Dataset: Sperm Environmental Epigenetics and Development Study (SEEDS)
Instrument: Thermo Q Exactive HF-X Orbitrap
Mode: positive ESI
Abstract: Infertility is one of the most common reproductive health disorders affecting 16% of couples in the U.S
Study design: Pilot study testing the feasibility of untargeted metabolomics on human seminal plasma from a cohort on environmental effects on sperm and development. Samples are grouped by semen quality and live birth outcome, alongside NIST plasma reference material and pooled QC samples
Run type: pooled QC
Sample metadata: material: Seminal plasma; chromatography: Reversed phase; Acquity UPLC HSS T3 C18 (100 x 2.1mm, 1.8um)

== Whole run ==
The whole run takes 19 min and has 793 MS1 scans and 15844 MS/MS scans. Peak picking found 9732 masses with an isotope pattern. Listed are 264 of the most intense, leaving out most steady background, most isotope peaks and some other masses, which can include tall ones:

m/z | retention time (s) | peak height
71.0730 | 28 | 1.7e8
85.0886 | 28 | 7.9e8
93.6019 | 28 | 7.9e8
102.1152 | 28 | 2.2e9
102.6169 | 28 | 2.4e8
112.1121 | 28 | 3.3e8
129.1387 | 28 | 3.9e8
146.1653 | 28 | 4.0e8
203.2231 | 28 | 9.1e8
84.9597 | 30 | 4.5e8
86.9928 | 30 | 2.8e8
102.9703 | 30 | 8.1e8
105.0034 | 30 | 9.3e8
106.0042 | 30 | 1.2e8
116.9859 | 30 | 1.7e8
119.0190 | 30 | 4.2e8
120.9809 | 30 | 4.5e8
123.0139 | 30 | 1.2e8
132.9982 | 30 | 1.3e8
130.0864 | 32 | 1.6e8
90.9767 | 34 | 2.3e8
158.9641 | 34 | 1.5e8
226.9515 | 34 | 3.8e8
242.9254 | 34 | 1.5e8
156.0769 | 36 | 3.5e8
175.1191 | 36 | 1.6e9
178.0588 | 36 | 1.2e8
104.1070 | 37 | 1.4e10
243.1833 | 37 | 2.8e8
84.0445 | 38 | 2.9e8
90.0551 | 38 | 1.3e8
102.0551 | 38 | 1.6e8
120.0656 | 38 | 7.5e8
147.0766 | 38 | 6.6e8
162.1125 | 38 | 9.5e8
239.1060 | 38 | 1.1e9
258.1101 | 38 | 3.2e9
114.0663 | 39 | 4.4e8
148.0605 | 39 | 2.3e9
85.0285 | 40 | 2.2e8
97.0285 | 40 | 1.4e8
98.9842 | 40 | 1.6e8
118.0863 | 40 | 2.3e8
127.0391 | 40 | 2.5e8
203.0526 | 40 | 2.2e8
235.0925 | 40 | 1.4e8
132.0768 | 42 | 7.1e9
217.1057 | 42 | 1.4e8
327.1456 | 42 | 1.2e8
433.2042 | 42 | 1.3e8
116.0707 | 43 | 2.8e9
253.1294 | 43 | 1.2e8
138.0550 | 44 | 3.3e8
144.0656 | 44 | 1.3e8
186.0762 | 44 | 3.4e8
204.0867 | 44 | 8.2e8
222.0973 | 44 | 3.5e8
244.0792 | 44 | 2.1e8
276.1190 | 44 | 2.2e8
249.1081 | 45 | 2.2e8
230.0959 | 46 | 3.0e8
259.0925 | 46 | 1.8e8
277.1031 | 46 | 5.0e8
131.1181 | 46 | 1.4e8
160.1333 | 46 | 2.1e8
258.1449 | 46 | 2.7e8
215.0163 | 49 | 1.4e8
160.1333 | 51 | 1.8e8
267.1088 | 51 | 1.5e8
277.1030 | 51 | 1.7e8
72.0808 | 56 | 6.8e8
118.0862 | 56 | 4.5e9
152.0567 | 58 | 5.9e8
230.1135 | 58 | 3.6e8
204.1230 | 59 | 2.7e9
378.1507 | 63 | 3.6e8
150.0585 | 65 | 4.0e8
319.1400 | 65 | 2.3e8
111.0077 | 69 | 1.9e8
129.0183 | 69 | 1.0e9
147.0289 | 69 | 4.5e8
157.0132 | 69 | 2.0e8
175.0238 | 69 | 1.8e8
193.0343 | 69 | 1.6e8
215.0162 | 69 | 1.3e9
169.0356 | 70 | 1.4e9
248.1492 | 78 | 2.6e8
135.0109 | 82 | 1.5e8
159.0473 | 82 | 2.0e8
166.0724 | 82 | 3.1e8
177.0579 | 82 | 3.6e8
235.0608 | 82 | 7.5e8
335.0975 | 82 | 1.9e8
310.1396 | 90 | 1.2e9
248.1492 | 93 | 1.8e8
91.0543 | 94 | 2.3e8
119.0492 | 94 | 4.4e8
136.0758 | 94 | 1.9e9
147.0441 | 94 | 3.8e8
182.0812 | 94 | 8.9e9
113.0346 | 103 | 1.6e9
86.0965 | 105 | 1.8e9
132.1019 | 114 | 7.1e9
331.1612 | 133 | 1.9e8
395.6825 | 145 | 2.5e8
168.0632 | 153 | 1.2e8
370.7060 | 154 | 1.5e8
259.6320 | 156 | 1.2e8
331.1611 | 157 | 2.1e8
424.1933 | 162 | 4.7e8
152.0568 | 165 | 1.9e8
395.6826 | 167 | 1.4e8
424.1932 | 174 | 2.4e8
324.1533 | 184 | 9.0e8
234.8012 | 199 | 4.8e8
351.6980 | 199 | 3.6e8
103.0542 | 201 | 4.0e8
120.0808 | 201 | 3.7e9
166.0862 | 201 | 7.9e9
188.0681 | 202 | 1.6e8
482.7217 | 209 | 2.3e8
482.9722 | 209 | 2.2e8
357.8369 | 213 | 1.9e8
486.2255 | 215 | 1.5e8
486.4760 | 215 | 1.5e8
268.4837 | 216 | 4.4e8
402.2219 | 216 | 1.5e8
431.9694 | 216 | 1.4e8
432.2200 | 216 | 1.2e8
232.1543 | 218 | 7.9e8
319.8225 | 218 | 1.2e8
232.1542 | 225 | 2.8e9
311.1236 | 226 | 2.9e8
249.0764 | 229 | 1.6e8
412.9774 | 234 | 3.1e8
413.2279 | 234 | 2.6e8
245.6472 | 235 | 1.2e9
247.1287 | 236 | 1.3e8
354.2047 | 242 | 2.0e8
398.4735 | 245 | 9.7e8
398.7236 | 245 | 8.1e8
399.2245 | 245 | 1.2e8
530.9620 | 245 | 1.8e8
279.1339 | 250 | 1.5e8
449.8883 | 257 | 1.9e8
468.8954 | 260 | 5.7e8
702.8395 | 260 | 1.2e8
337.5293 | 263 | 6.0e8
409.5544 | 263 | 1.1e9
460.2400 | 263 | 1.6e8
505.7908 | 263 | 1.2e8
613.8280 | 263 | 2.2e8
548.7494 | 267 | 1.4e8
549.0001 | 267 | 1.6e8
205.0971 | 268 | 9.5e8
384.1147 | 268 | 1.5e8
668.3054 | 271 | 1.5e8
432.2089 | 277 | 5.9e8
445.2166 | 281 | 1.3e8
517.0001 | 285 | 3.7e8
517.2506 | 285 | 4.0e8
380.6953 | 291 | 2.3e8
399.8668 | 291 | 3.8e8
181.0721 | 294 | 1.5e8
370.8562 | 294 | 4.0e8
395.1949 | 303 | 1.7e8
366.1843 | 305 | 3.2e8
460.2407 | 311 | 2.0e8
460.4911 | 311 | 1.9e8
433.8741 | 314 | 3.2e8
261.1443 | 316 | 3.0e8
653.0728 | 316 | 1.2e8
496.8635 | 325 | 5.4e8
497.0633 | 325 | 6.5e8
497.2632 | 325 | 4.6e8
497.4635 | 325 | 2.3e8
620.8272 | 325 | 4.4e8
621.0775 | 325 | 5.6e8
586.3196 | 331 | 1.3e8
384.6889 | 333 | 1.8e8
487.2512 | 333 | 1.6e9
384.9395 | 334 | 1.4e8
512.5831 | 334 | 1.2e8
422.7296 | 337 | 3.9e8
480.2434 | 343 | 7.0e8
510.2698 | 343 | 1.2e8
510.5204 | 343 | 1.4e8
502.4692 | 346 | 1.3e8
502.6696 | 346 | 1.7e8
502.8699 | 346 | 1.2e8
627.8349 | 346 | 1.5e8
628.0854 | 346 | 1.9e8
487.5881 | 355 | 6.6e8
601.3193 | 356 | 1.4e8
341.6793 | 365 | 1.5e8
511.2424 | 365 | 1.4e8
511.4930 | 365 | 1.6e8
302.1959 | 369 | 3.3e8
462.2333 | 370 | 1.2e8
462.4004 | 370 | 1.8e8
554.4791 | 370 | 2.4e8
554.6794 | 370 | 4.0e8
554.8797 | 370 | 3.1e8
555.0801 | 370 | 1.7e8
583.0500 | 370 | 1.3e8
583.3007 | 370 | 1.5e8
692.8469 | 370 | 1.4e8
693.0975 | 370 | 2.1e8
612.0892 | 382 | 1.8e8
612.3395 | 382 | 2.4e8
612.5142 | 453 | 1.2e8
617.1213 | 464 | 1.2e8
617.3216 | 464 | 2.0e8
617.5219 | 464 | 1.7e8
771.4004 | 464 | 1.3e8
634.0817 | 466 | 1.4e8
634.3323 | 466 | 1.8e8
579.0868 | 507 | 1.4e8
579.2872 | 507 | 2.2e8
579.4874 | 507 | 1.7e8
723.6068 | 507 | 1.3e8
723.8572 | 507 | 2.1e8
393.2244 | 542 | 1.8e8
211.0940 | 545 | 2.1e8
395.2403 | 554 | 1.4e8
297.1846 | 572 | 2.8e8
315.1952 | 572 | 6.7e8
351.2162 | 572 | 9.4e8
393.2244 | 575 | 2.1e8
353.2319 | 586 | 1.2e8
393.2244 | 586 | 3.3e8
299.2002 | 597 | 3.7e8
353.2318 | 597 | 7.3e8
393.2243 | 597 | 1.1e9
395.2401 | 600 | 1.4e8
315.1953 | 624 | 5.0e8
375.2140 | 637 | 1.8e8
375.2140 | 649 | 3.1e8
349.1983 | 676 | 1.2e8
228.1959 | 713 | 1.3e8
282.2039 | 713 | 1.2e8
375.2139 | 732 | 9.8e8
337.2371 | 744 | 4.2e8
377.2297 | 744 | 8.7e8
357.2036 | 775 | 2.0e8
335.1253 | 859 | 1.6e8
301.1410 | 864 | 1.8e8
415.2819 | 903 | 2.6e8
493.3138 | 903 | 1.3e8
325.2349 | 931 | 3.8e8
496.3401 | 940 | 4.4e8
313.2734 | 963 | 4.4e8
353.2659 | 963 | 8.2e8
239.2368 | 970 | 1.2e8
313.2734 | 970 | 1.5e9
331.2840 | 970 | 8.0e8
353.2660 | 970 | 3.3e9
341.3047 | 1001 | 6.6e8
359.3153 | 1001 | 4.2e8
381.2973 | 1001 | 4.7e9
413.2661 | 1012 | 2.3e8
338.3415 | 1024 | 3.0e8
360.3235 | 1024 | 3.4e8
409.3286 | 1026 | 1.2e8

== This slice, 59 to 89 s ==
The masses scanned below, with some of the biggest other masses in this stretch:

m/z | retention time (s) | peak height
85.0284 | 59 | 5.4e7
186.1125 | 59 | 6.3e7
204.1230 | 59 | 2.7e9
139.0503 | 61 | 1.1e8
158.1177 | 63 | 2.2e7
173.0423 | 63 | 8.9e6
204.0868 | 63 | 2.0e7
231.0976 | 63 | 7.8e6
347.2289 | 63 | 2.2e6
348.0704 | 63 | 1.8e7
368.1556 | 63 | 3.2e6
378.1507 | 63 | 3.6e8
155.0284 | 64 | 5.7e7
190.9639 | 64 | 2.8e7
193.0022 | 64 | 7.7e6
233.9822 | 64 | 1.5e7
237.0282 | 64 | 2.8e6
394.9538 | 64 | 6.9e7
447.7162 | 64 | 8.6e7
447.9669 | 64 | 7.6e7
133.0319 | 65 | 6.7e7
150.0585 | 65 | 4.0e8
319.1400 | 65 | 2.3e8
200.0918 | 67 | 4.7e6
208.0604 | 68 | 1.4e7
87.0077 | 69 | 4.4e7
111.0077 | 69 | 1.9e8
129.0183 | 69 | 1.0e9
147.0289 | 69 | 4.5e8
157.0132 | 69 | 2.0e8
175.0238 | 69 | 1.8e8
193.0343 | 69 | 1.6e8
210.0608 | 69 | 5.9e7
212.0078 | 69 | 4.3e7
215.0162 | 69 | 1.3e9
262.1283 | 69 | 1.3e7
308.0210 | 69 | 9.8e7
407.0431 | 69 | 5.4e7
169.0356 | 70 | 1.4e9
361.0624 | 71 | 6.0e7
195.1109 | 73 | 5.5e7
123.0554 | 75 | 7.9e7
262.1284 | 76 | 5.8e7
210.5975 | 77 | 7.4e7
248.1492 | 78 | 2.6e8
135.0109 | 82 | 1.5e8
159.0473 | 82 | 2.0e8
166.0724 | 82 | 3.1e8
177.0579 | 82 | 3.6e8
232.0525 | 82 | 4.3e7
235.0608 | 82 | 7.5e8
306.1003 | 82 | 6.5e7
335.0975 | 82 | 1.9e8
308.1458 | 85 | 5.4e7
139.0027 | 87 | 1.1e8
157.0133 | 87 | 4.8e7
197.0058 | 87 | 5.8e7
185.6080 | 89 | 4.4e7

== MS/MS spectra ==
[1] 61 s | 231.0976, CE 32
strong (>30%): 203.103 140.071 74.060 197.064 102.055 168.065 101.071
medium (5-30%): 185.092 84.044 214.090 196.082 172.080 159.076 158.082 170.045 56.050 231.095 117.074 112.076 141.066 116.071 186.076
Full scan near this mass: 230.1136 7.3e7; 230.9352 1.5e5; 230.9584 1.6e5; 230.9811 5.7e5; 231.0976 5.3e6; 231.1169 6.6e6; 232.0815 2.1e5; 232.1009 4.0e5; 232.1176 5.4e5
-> Ion formula C9H15N2O5+; adduct and structure open.
Annotated peaks:
  56.050 C3H6N+
  74.060 C3H8NO+
  84.044 C4H6NO+
  101.071 C4H9N2O+
  102.055 C4H8NO2+
  112.076 C6H10NO+
  116.071 C5H10NO2+
  140.071 C7H10NO2+ (loss of C2H5NO3)
  141.066 C6H9N2O2+ (loss of C3H6O3)
  158.082 C7H12NO3+ (loss of C2H3NO2)
  159.076 C6H11N2O3+ (loss of C3H4O2)
  168.065 C8H10NO3+ (loss of CH5NO2)
  170.045 C7H8NO4+ (loss of C2H7NO)
  185.092 C8H13N2O3+ (loss of CH2O2)
  186.076 C8H12NO4+ (loss of CH3NO)
  203.103 C8H15N2O4+ (loss of CO)
  231.095 C9H15N2O5+ (precursor)

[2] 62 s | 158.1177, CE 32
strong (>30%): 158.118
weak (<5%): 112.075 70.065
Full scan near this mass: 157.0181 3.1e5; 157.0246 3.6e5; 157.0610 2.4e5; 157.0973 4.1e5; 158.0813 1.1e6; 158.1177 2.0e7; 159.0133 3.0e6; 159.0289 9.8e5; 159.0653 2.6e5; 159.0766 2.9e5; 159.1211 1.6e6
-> C8H16NO2+; most likely C8H15NO2 as [M+H]+. No structure assigned. A better scan would help confirm this.
Annotated peaks:
  70.065 C4H8N+ (loss of C4H8O2)
  112.075 C6H10NO+ (loss of C2H6O)
  158.118 C8H16NO2+ (precursor)

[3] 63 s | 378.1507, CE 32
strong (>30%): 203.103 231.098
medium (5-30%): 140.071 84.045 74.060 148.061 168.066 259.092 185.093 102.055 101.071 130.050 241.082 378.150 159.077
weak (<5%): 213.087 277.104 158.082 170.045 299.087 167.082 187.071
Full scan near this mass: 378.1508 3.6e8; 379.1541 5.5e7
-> [M+H]+ of C14H23N3O9; a weak lead is Thr-Glu-Glu, CC(O)C(N)C(=O)NC(CCC(=O)O)C(=O)NC(CCC(=O)O)C(=O)O or something close to it.
Annotated peaks:
  74.060 C3H8NO+
  84.045 C4H6NO+
  101.071 C4H9N2O+
  102.055 C4H8NO2+
  130.050 C5H8NO3+
  140.071 C7H10NO2+
  148.061 C5H10NO4+
  159.077 C6H11N2O3+
  168.066 C8H10NO3+
  170.045 C7H8NO4+
  185.093 C8H13N2O3+
  203.103 C8H15N2O4+
  213.087 C9H13N2O4+
  231.098 C9H15N2O5+
  241.082 C10H13N2O5+
  259.092 C10H15N2O6+
  277.104 C10H17N2O7+
  378.150 C14H24N3O9+ (precursor)
Possible structures for C14H23N3O9 [M+H]+ (probability):
  Thr-Glu-Glu, CC(O)C(N)C(=O)NC(CCC(=O)O)C(=O)NC(CCC(=O)O)C(=O)O, p=0.35
  none of these, p=0.65

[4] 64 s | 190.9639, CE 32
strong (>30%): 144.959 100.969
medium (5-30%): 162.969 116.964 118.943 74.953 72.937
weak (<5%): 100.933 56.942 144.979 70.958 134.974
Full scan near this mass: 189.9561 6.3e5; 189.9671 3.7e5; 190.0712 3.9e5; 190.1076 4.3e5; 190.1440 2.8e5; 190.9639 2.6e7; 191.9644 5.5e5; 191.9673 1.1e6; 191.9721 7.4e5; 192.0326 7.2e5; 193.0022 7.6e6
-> Reads as inorganic or metal-containing ion.

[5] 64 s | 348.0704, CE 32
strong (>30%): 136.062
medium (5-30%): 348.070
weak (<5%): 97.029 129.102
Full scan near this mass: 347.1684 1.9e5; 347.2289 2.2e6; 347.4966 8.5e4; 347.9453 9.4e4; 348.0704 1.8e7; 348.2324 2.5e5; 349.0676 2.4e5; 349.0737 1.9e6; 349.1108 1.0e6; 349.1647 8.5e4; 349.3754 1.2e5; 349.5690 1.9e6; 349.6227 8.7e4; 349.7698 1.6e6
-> Likely adenosine 5'-monophosphate, Nc1ncnc2c1ncn2C1OC(COP(=O)(O)O)C(O)C1O (C10H14N5O7P, [M+H]+). Likely class: Purine nucleotides.
Annotated peaks:
  97.029 C5H5O2+
  136.062 C5H6N5+ protonated adenine
  348.070 C10H15N5O7P+ (precursor)
Possible structures for C10H14N5O7P [M+H]+ (probability):
  adenosine 5'-monophosphate, Nc1ncnc2c1ncn2C1OC(COP(=O)(O)O)C(O)C1O, p=0.82
  none of these, p=0.18

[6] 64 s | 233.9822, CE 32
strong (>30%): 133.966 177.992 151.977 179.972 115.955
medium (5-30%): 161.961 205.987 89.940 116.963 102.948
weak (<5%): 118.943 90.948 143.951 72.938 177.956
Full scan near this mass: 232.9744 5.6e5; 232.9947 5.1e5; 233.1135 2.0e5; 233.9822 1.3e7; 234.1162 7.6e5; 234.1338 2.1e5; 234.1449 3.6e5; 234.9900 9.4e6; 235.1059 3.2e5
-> Reads as inorganic or metal-containing ion.

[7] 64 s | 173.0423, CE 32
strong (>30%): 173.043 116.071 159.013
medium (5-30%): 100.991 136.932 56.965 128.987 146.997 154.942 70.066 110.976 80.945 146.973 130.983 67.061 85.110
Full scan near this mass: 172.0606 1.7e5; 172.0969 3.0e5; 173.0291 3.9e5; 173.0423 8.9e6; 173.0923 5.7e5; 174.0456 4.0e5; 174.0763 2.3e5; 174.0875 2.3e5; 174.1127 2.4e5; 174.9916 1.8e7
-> Not annotated.

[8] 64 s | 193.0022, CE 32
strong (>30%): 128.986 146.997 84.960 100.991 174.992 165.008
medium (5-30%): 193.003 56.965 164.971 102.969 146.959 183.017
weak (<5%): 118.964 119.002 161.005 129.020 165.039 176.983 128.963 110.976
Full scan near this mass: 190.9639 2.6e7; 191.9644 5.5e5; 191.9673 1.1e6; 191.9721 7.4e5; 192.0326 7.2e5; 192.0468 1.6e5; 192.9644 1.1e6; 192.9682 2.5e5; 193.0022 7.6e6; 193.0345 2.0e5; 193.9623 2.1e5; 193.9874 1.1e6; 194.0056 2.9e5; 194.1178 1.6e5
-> Probably not a sample metabolite as such: calcium adduct ion, CaC4H9O6+.

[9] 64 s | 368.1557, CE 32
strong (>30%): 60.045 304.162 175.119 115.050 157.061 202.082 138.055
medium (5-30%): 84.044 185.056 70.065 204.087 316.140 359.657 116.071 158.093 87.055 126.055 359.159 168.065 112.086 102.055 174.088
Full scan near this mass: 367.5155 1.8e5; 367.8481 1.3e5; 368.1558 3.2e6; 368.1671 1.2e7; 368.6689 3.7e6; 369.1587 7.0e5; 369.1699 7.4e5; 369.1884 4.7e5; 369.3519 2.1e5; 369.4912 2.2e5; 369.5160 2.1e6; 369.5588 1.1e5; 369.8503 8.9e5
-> Ion formula C14H26NO10+; adduct and structure open. A better scan would help confirm this. The spectrum may be mixed.

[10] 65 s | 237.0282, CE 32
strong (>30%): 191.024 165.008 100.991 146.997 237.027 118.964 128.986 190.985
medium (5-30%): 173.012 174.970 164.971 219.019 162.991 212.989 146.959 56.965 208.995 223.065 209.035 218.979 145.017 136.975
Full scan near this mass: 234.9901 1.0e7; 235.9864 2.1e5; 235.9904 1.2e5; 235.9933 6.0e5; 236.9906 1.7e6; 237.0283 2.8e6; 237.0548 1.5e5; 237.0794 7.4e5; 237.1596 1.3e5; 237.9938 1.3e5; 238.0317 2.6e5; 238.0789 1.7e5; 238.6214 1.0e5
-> Probably not a sample metabolite as such: calcium adduct ion, CaC7H12NO4Na+. The spectrum may be mixed.

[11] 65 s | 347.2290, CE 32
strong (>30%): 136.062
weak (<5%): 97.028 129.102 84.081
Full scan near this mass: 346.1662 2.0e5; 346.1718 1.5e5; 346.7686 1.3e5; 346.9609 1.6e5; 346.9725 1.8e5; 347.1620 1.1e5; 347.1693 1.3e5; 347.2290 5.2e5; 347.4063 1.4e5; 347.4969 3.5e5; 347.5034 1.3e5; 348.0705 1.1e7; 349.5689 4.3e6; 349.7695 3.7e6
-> Ion formula C15H31N4O5+; adduct and structure open. A better scan would help confirm this. The spectrum may be mixed.

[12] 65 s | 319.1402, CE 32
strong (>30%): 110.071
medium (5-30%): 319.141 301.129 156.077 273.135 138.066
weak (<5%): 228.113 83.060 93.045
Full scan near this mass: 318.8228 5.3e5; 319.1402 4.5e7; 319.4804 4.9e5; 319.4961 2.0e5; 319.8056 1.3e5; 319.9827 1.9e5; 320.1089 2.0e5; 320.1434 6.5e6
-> [M+H]+ of C15H18N4O4; a weak lead is histidyltyrosine, NC(Cc1cnc[nH]1)C(=O)NC(Cc1ccc(O)cc1)C(=O)O or something close to it.
Annotated peaks:
  110.071 C5H8N3+
  138.066 C6H8N3O+
  156.077 C6H10N3O2+
  273.135 C14H17N4O2+ (loss of CH2O2)
  301.129 C15H17N4O3+ (loss of H2O)
  319.141 C15H19N4O4+ (precursor)
Possible structures for C15H18N4O4 [M+H]+ (probability):
  histidyltyrosine, NC(Cc1cnc[nH]1)C(=O)NC(Cc1ccc(O)cc1)C(=O)O, p=0.35
  none of these, p=0.65

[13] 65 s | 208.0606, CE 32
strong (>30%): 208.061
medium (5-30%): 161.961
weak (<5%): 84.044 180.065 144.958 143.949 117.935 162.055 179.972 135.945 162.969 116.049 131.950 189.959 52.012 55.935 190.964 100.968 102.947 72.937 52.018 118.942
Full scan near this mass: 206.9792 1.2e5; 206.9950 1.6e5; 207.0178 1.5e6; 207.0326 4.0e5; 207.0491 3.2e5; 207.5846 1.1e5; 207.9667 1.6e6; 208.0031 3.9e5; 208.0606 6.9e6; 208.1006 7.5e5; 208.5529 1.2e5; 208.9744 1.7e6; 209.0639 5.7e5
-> Ion formula C10H10NO4+; adduct and structure open. A better scan would help confirm this.

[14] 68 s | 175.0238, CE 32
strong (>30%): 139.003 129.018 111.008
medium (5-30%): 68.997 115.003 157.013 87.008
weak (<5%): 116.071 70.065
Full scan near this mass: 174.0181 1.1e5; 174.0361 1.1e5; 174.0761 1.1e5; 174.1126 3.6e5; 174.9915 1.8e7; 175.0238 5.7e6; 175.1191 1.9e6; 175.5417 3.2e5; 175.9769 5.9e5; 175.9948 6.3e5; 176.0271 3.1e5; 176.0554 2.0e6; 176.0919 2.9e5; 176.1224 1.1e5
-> Ion formula C6H7O6+; adduct and structure open. May be an in-source fragment.
Annotated peaks:
  68.997 C3HO2+
  87.008 C3H3O3+ (loss of C3H4O3)
  111.008 C5H3O3+ (loss of CH2O2 + H2O)
  115.003 C4H3O4+ (loss of C2H4O2)
  129.018 C5H5O4+ (loss of CH2O2)
  157.013 C6H5O5+ (loss of H2O)

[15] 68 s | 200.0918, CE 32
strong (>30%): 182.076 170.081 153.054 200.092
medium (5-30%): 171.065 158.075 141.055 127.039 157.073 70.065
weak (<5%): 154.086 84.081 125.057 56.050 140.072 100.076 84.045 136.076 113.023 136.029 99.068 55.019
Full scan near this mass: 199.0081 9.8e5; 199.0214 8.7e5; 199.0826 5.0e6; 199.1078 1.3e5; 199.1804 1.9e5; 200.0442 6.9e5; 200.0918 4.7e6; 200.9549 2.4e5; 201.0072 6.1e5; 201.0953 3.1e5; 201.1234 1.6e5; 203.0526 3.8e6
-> Ion formula C9H14NO4+; adduct and structure open.
Annotated peaks:
  70.065 C4H8N+
  84.081 C5H10N+
  127.039 C6H7O3+ (loss of C3H7NO)
  141.055 C7H9O3+ (loss of C2H5NO)
  153.054 C8H9O3+ (loss of CH5NO)
  154.086 C8H12NO2+ (loss of CH2O2)
  170.081 C8H12NO3+ (loss of CH2O)
  171.065 C8H11O4+ (loss of CH3N)
  200.092 C9H14NO4+ (precursor)

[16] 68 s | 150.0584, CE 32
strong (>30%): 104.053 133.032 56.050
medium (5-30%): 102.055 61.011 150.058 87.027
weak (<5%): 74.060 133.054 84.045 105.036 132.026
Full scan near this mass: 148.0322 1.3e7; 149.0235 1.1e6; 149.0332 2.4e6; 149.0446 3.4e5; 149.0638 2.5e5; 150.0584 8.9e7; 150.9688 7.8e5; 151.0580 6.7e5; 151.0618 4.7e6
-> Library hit: Methionine; C5H11NO2S; [M+H]+; C(=O)(O)C(N)CCSC. Compound class: Carboxylic acids and derivatives.
Annotated peaks:
  56.050 C3H6N+ (loss of C2H6O2S)
  61.011 C2H5S+ (loss of C3H7NO2)
  74.060 C3H8NO+ (loss of C2H4OS)
  84.045 C4H6NO+
  87.027 C4H7S+ (loss of CH5NO2)
  102.055 C4H8NO2+ (loss of CH4S)
  104.053 C4H10NS+ (loss of CH2O2)
  105.036 C4H9OS+ (loss of CH3NO)
  133.032 C5H9O2S+ (loss of NH3)
  150.058 C5H12NO2S+ (precursor)

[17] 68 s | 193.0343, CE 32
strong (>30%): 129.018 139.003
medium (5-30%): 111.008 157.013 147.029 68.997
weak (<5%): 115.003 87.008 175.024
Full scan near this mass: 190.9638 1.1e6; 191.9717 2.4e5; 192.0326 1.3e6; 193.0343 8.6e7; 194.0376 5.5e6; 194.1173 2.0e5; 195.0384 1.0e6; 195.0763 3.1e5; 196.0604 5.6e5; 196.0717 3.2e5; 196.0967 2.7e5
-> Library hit: Citric acid; C6H8O7; [M+H]+; O=C(O)CC(O)(CC(=O)O)C(=O)O. Compound class: Organic acids and derivatives / Carboxylic acids and derivatives.
Annotated peaks:
  68.997 C3HO2+
  87.008 C3H3O3+
  111.008 C5H3O3+
  115.003 C4H3O4+ (loss of C2H6O3)
  129.018 C5H5O4+ (loss of CH2O2 + H2O)
  147.029 C5H7O5+ (loss of CH2O2)
  157.013 C6H5O5+ (loss of 2 H2O)

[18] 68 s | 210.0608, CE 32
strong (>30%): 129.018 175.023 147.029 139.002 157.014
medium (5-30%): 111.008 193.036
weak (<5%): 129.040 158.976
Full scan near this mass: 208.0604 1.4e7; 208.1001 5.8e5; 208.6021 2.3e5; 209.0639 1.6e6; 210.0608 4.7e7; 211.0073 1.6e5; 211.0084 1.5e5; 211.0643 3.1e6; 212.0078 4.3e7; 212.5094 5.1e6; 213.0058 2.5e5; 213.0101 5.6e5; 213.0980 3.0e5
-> Comes out with scan 17, and the two masses fit one molecule, C6H8O7, as [M+H]+ there and [M+NH4]+ here. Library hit: Citric acid; C6H8O7; [M+NH4]+; O=C(O)CC(O)(CC(=O)O)C(=O)O. Belongs to Carboxylic acids and derivatives.
Annotated peaks:
  111.008 C5H3O3+
  129.018 C5H5O4+
  147.029 C5H7O5+ (loss of CH5NO2)
  157.014 C6H5O5+ (loss of 2 H2O + NH3)
  175.023 C6H7O6+ (loss of H2O + NH3)

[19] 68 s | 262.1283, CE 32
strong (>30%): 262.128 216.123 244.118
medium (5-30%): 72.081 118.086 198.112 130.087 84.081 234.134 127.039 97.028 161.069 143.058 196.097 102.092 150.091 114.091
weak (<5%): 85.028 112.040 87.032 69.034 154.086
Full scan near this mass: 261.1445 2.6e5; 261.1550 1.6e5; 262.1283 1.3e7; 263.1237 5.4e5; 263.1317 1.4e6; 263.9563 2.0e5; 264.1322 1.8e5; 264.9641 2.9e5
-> Ion formula C11H20NO6+; adduct and structure open.
Annotated peaks:
  69.034 C4H5O+
  72.081 C4H10N+
  84.081 C5H10N+
  85.028 C4H5O2+
  97.028 C5H5O2+
  102.092 C5H12NO+
  112.040 C5H6NO2+
  114.091 C6H12NO+
  118.086 C5H12NO2+
  127.039 C6H7O3+
  130.087 C6H12NO2+
  150.091 C9H12NO+
  196.097 C10H14NO3+
  198.112 C10H16NO3+ (loss of CH2O2 + H2O)
  216.123 C10H18NO4+ (loss of CH2O2)
  234.134 C10H20NO5+ (loss of CO)
  244.118 C11H18NO5+ (loss of H2O)
  262.128 C11H20NO6+ (precursor)

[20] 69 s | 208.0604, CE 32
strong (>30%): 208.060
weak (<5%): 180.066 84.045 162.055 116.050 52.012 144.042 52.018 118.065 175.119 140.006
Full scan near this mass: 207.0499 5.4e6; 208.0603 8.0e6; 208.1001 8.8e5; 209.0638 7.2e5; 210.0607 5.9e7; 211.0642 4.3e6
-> C10H10NO4+; most likely C10H9NO4 as [M+H]+. No structure assigned.
Annotated peaks:
  52.018 C3H2N+
  84.045 C4H6NO+
  116.050 C8H6N+ (loss of C2H4O4)
  118.065 C8H8N+ (loss of C2H2O4)
  162.055 C9H8NO2+ (loss of CH2O2)
  180.066 C9H10NO3+ (loss of CO)
  208.060 C10H10NO4+ (precursor)
Possible structures for C10H9NO4 [M+H]+ (probability):
  5-(3-carboxyprop-1-enyl)pyridine-2-carboxylic acid, O=C(O)CC=Cc1ccc(C(=O)O)nc1, p=0.34
  none of these, p=0.66

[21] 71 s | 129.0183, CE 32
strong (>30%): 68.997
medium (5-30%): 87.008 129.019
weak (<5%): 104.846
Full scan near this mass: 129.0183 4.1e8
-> Ion formula C5H5O4+; adduct and structure open. May be an in-source fragment.
Annotated peaks:
  68.997 C3HO2+ (loss of C2H4O2)
  87.008 C3H3O3+ (loss of C2H2O)
  129.019 C5H5O4+ (precursor)

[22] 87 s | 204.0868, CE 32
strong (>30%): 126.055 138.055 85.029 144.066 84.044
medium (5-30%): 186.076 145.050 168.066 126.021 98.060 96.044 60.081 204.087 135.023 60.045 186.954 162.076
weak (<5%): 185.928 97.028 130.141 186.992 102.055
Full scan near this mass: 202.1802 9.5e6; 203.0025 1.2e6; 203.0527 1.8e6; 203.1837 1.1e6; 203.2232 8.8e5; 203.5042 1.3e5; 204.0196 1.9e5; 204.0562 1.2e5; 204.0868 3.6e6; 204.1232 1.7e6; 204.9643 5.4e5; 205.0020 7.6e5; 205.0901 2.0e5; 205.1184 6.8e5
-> Tentatively N-acetylglucosamine, CC(=O)NC1C(O)OC(CO)C(O)C1O (C8H15NO6, [M+H-H2O]+). Likely class: Organooxygen compounds.
Annotated peaks:
  60.045 C2H6NO+
  60.081 C3H10N+
  84.044 C4H6NO+
  85.029 C4H5O2+
  96.044 C5H6NO+
  97.028 C5H5O2+
  98.060 C5H8NO+
  102.055 C4H8NO2+
  126.055 C6H8NO2+ (loss of C2H6O3)
  138.055 C7H8NO2+
  144.066 C6H10NO3+ (loss of C2H4O2)
  145.050 C6H9O4+ (loss of C2H5NO)
  162.076 C6H12NO4+ (loss of C2H2O)
  168.066 C8H10NO3+ (loss of 2 H2O)
  186.076 C8H12NO4+ (loss of H2O)
  204.087 C8H14NO5+ (precursor)
Possible structures (probability):
  N-acetylglucosamine, CC(=O)NC1C(O)OC(CO)C(O)C1O as [M+H-H2O]+, p=0.56
  N-Acetyl-glucopyranosylamine, CC(=O)NC1OC(CO)C(O)C(O)C1O as [M+H-H2O]+, p=0.09
  CC1=NC2C(O1)OC(CO)C(O)C2O as [M+H]+, p=0.03
  none of these, p=0.32

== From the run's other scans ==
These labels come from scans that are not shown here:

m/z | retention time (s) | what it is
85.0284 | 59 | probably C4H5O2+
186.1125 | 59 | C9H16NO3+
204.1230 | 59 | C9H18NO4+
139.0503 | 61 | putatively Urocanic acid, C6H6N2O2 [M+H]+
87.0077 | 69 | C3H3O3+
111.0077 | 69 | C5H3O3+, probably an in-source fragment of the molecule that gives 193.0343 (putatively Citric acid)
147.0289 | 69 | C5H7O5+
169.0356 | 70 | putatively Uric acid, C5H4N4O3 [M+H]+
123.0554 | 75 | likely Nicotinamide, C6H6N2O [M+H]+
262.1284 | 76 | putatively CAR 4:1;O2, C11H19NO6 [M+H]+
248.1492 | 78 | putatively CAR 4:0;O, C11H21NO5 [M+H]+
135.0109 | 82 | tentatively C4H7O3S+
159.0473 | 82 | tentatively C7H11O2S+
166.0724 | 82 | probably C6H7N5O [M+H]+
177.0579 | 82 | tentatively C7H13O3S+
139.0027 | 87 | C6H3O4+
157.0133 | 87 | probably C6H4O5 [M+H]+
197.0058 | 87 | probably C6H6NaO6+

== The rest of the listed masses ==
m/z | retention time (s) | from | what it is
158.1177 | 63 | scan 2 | probably C8H15NO2 [M+H]+
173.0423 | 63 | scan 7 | unknown
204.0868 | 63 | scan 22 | tentatively N-acetylglucosamine, C8H15NO6 [M+H-H2O]+
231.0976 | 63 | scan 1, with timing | C9H15N2O5+, probably an in-source fragment of the molecule that gives 378.1507 (tentatively Thr-Glu-Glu or an isomer)
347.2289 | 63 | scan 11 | probably C15H31N4O5+ (the spectrum may be mixed)
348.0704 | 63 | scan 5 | likely adenosine 5'-monophosphate, C10H14N5O7P [M+H]+
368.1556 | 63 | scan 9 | probably C14H26NO10+ (the spectrum may be mixed)
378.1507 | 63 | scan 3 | tentatively Thr-Glu-Glu or an isomer, C14H23N3O9 [M+H]+
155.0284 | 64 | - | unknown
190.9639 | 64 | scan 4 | probably an inorganic or metal-containing ion
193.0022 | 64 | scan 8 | probably a calcium adduct ion
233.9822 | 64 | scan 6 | probably an inorganic or metal-containing ion
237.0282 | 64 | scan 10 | probably a calcium adduct ion
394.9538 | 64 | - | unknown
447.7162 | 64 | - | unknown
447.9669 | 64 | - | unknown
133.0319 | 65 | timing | probably [M+H-NH3]+ of the molecule that gives 150.0585 (putatively Methionine)
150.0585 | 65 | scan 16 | putatively Methionine, C5H11NO2S [M+H]+
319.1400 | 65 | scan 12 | tentatively histidyltyrosine or an isomer, C15H18N4O4 [M+H]+
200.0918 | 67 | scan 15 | C9H14NO4+
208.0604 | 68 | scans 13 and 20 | probably C10H9NO4 [M+H]+
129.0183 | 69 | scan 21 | C5H5O4+
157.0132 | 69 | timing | probably [M+H-2H2O]+ of the molecule that gives 193.0343 (putatively Citric acid)
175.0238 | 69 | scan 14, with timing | probably [M+H-H2O]+ of the molecule that gives 193.0343 (putatively Citric acid)
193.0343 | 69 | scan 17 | putatively Citric acid, C6H8O7 [M+H]+
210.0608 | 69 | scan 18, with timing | probably [M+NH4]+ of the molecule that gives 193.0343 (putatively Citric acid)
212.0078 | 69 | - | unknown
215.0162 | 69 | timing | probably [M+Na]+ of the molecule that gives 193.0343 (putatively Citric acid)
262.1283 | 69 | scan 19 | C11H20NO6+
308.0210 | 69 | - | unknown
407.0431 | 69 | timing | probably [2M+Na]+ of the molecule that gives 193.0343 (putatively Citric acid)
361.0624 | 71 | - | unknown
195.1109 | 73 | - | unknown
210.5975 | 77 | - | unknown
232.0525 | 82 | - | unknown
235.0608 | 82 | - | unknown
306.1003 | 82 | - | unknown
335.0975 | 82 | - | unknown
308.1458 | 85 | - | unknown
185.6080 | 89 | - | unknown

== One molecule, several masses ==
- At 63 s, 2 masses probably come from one molecule, tentatively Thr-Glu-Glu or an isomer (C14H23N3O9): 378.1507 [M+H]+ and 231.0976 fragment.
- At 65 s, 2 masses probably come from one molecule, putatively Methionine (C5H11NO2S): 150.0585 [M+H]+ and 133.0319 [M+H-NH3]+.
- At 69 s, 7 masses probably come from one molecule, putatively Citric acid (C6H8O7): 193.0343 [M+H]+, 215.0162 [M+Na]+, 210.0608 [M+NH4]+, 175.0238 [M+H-H2O]+, 157.0132 [M+H-2H2O]+, 407.0431 [2M+Na]+ and 111.0077 fragment.